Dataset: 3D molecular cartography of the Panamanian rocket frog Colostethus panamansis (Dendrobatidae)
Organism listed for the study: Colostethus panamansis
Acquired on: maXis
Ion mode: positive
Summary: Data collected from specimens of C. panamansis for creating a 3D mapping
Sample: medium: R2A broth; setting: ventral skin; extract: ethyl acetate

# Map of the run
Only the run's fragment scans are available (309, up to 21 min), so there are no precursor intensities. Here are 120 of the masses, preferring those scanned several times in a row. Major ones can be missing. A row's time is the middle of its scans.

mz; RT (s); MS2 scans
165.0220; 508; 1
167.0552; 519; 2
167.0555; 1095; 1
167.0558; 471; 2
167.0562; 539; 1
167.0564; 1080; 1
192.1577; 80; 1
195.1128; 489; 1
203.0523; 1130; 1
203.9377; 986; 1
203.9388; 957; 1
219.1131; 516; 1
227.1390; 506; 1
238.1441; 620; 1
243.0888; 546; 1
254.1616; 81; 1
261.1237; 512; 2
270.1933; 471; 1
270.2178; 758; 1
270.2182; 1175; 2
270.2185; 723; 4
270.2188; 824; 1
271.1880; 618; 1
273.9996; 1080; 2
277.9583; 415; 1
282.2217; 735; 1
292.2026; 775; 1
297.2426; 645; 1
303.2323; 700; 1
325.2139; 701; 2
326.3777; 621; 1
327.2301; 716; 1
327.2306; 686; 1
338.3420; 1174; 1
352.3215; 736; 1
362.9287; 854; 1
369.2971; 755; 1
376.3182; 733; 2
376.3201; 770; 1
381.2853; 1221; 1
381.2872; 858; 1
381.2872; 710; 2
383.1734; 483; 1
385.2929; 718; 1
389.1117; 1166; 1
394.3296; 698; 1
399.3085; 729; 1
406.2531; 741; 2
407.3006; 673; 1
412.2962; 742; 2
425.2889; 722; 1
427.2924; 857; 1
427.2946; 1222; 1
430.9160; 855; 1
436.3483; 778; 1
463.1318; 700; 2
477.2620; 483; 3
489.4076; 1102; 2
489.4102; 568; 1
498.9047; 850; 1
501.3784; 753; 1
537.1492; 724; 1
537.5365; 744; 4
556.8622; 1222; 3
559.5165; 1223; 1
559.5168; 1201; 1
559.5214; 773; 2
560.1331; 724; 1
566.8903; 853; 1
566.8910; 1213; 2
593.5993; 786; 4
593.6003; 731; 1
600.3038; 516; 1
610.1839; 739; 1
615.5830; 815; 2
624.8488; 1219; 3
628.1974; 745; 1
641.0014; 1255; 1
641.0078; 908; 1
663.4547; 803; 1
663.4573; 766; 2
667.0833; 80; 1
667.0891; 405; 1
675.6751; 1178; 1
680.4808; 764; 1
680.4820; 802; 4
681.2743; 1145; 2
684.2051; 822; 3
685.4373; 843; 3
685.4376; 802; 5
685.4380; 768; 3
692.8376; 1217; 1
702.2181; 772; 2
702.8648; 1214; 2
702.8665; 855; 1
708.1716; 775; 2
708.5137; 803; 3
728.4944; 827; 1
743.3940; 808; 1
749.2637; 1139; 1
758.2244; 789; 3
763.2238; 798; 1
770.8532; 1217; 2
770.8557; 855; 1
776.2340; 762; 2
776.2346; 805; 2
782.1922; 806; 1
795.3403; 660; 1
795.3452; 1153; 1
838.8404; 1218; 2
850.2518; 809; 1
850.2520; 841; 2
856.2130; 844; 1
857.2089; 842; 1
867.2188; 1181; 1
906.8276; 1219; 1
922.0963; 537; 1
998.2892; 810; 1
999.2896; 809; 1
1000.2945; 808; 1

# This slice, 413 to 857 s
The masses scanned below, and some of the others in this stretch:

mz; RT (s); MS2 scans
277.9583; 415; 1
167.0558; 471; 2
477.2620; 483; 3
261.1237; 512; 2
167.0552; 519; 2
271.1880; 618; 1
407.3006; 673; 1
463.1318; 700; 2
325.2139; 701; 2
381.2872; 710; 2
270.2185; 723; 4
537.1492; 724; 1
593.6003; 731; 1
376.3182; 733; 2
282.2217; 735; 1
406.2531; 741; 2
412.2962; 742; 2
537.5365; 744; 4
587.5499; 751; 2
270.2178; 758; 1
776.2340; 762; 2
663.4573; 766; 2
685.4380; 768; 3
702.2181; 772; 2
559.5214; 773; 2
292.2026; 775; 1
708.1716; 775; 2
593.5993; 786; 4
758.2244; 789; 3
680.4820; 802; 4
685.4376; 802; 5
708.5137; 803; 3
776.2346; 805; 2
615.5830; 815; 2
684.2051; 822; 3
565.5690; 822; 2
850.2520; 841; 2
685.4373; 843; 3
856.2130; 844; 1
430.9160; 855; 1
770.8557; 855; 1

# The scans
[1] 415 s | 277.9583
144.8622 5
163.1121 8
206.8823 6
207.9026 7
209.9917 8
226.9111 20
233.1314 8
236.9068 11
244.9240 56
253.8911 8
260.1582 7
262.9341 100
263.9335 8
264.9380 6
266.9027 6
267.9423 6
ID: Likely inorganic or metal-containing ion.

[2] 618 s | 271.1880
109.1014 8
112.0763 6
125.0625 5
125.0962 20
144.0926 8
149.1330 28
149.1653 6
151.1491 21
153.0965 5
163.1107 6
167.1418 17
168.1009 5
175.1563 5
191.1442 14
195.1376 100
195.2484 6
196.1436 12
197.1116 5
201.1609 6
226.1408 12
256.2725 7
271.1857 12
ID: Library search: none. Ranked ion formulas (unconfirmed): C15H27O4+, score 0.16. Small ions: 151.1491 C11H19+, 149.1330 C11H17+.

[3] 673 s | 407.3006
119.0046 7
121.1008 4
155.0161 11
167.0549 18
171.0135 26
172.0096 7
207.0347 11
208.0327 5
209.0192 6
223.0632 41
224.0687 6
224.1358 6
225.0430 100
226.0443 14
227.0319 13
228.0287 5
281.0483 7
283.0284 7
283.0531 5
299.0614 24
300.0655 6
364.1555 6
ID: Likely siloxane background ion.

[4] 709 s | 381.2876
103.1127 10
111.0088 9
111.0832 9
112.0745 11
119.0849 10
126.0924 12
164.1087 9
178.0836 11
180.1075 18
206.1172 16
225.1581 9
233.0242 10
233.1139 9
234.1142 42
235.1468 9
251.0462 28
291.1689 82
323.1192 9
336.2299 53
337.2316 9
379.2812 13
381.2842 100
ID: Tentative composition C20H37N4O3+. This scan alone may not settle the call.

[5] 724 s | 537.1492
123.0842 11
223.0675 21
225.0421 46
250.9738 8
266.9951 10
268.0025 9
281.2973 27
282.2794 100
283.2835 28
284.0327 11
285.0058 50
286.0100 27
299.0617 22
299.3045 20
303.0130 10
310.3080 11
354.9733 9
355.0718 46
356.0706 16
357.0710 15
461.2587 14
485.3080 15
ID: Likely siloxane background ion. This scan alone may not settle the call.

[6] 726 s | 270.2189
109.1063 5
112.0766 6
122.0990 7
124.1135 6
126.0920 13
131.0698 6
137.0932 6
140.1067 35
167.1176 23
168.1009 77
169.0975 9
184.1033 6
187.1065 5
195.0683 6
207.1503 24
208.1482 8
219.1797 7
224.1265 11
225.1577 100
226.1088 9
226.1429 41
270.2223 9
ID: Tentative composition C14H28N3O2+.
Peak assignments: 225.1577 C12H21N2O2+ (loss of C2H7N); 207.1503 C12H19N2O+; 169.0975 C8H13N2O2+ (loss of C6H15N); 168.1009 C9H14NO2+ (loss of C5H14N2); 167.1176 C9H15N2O+ (loss of C5H13NO); 140.1067 C8H14NO+ (loss of C6H14N2O); 126.0920 C7H12NO+ (loss of C7H16N2O); 124.1135 C8H14N+ (loss of C6H14N2O2); 112.0766 C6H10NO+ (loss of C8H18N2O)

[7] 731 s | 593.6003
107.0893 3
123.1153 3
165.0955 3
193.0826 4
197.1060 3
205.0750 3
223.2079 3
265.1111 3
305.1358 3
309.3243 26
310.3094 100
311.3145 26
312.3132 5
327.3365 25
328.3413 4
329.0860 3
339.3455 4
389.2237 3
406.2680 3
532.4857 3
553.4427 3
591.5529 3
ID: Tentatively CCCCCCCCCCCCCCCCCC(=O)NCCNC(=O)CCCCCCCCCCCCCCCCC or a related isomer (C38H76N2O2, [M+H]+). Likely class: Fatty Acyls.
Peak assignments: 327.3365 C20H43N2O+; 310.3094 C20H40NO+; 309.3243 C20H41N2+
Ranked candidates for C38H76N2O2 [M+H]+: CCCCCCCCCCCCCCCCCC(=O)NCCNC(=O)CCCCCCCCCCCCCCCCC 42%; not listed 58%

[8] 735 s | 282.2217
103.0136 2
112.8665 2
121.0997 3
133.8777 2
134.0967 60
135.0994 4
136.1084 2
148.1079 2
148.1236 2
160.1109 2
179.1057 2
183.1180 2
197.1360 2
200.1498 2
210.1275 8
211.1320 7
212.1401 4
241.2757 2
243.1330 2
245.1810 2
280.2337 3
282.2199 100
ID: Tentatively DBDPA, CC(C)(C)c1ccc(Nc2ccc(C(C)(C)C)cc2)cc1 or a related isomer (C20H27N, [M+H]+). Likely class: Benzene and substituted derivatives.
Peak assignments: 282.2199 precursor; 210.1275 C15H16N+ (loss of C5H12); 134.0967 C9H12N+ (loss of C11H16); 121.0997 C9H13+ (loss of C11H15N)
Ranked candidates for C20H27N [M+H]+: DBDPA, CC(C)(C)c1ccc(Nc2ccc(C(C)(C)C)cc2)cc1 45%; N-phenyl-4-(2,4,4-trimethylpentan-2-yl)aniline, CC(C)(C)CC(C)(C)c1ccc(Nc2ccccc2)cc1 23%; not listed 32%

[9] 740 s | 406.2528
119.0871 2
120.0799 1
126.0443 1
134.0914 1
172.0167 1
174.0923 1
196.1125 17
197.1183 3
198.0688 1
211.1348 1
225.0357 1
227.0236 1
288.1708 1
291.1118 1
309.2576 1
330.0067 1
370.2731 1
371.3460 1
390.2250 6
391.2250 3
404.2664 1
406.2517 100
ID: Tentatively diAMS, CC(C)(c1ccccc1)c1ccc(Nc2ccc(C(C)(C)c3ccccc3)cc2)cc1 (C30H31N, [M+H]+).
Peak assignments: 406.2517 precursor; 390.2250 C29H28N+ (loss of CH4); 196.1125 C14H14N+; 120.0799 C8H10N+; 119.0871 C9H11+
Ranked candidates for C30H31N [M+H]+: diAMS, CC(C)(c1ccccc1)c1ccc(Nc2ccc(C(C)(C)c3ccccc3)cc2)cc1 63%; not listed 37%

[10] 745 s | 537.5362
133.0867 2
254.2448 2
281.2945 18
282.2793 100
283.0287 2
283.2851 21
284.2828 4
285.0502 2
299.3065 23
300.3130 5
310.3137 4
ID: Tentatively N-[2-(hexadecanoylamino)ethyl]hexadecanamide, CCCCCCCCCCCCCCCC(=O)NCCNC(=O)CCCCCCCCCCCCCCC or a related isomer (C34H68N2O2, [M+H]+).
Peak assignments: 299.3065 C18H39N2O+; 282.2793 C18H36NO+; 281.2945 C18H37N2+

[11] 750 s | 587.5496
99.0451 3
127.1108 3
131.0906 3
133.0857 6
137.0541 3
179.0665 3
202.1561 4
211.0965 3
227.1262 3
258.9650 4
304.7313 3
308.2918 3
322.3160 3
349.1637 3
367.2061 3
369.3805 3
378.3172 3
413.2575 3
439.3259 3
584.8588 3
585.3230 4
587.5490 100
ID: The ion is C36H72N2NaO2+. Another ion of the same compound would help confirm this.

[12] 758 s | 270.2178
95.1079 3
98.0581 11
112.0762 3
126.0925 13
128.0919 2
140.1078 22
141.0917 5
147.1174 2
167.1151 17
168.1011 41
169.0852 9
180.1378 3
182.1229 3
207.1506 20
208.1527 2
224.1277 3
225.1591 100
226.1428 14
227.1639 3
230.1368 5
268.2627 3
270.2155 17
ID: Ion C14H28N3O2+, likely [M+H]+ of C14H27N3O2; structure open.
Peak assignments: 270.2155 precursor; 225.1591 C12H21N2O2+ (loss of C2H7N); 207.1506 C12H19N2O+; 168.1011 C9H14NO2+ (loss of C5H14N2); 141.0917 C8H13O2+ (loss of C6H15N3); 140.1078 C8H14NO+ (loss of C6H14N2O); 126.0925 C7H12NO+ (loss of C7H16N2O)

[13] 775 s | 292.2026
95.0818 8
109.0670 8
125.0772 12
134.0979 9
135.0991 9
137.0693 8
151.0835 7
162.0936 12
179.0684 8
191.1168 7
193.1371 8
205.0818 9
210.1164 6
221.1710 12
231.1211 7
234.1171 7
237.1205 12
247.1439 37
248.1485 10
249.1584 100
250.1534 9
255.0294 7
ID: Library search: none. Ranked ion formulas (unconfirmed): C16H26N3O2+, score 0.14. Precursor loses C2H7N to 247.1439.

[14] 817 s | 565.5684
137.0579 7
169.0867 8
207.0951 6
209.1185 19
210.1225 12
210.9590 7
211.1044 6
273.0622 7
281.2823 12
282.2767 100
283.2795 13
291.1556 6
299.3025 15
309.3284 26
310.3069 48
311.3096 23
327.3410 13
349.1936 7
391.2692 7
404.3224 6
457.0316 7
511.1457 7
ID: Tentative composition C36H73N2O2+.
Peak assignments: 310.3069 C20H40NO+; 309.3284 C20H41N2+; 299.3025 C18H39N2O+; 282.2767 C18H36NO+; 281.2823 C19H37O+; 137.0579 C8H9O2+
Ranked candidates for C36H72N2O2 [M+H]+: N-[2-(hexadecanoylamino)ethyl]octadecanamide, CCCCCCCCCCCCCCCCCC(=O)NCCNC(=O)CCCCCCCCCCCCCCC 22%; N-[4-(hexadecanoylamino)butyl]hexadecanamide, CCCCCCCCCCCCCCCC(=O)NCCCCNC(=O)CCCCCCCCCCCCCCC 6%; not listed 72%

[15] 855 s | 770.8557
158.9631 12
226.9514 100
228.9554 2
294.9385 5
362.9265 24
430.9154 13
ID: Likely salt cluster ion. This scan alone may not settle the call.

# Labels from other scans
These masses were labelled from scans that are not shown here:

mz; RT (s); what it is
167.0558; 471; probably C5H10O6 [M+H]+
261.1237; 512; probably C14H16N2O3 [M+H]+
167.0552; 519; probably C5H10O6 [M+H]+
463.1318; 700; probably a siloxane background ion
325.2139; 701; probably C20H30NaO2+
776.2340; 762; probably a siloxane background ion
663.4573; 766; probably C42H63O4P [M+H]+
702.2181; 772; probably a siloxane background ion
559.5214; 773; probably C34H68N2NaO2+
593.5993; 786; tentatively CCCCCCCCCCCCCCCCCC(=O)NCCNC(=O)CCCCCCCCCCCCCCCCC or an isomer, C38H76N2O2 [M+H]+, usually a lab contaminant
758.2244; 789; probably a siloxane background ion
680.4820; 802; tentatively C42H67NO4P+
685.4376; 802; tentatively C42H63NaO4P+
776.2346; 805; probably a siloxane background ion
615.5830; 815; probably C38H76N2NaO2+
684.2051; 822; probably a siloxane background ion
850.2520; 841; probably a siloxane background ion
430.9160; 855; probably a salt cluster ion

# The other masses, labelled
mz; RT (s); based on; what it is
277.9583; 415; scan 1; probably an inorganic or metal-containing ion
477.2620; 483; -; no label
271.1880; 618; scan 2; no label
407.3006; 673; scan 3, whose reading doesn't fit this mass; no label
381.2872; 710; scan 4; tentatively C20H37N4O3+
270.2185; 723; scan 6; tentatively C14H28N3O2+
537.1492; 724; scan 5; probably a siloxane background ion
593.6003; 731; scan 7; tentatively CCCCCCCCCCCCCCCCCC(=O)NCCNC(=O)CCCCCCCCCCCCCCCCC or an isomer, C38H76N2O2 [M+H]+, usually a lab contaminant
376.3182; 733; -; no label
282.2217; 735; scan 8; tentatively DBDPA or an isomer, C20H27N [M+H]+, usually a lab contaminant
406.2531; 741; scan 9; tentatively diAMS, C30H31N [M+H]+, usually a lab contaminant
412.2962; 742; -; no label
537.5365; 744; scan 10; tentatively N-[2-(hexadecanoylamino)ethyl]hexadecanamide or an isomer, C34H68N2O2 [M+H]+, usually a lab contaminant
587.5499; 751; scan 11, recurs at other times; probably C36H72N2NaO2+ (perhaps background, or a peak's tail)
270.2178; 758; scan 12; probably C14H27N3O2 [M+H]+
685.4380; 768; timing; probably [M+Na]+ of the molecule that gives 663.4573 (C42H63O4P)
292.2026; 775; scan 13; no label
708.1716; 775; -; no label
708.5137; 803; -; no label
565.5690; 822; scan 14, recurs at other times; tentatively C36H73N2O2+ (perhaps background, or a peak's tail)
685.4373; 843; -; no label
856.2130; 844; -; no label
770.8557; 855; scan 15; probably a salt cluster ion

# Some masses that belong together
- At 766 s, 2 masses probably come from one molecule, C42H63O4P: 663.4573 [M+H]+ and 685.4380 [M+Na]+.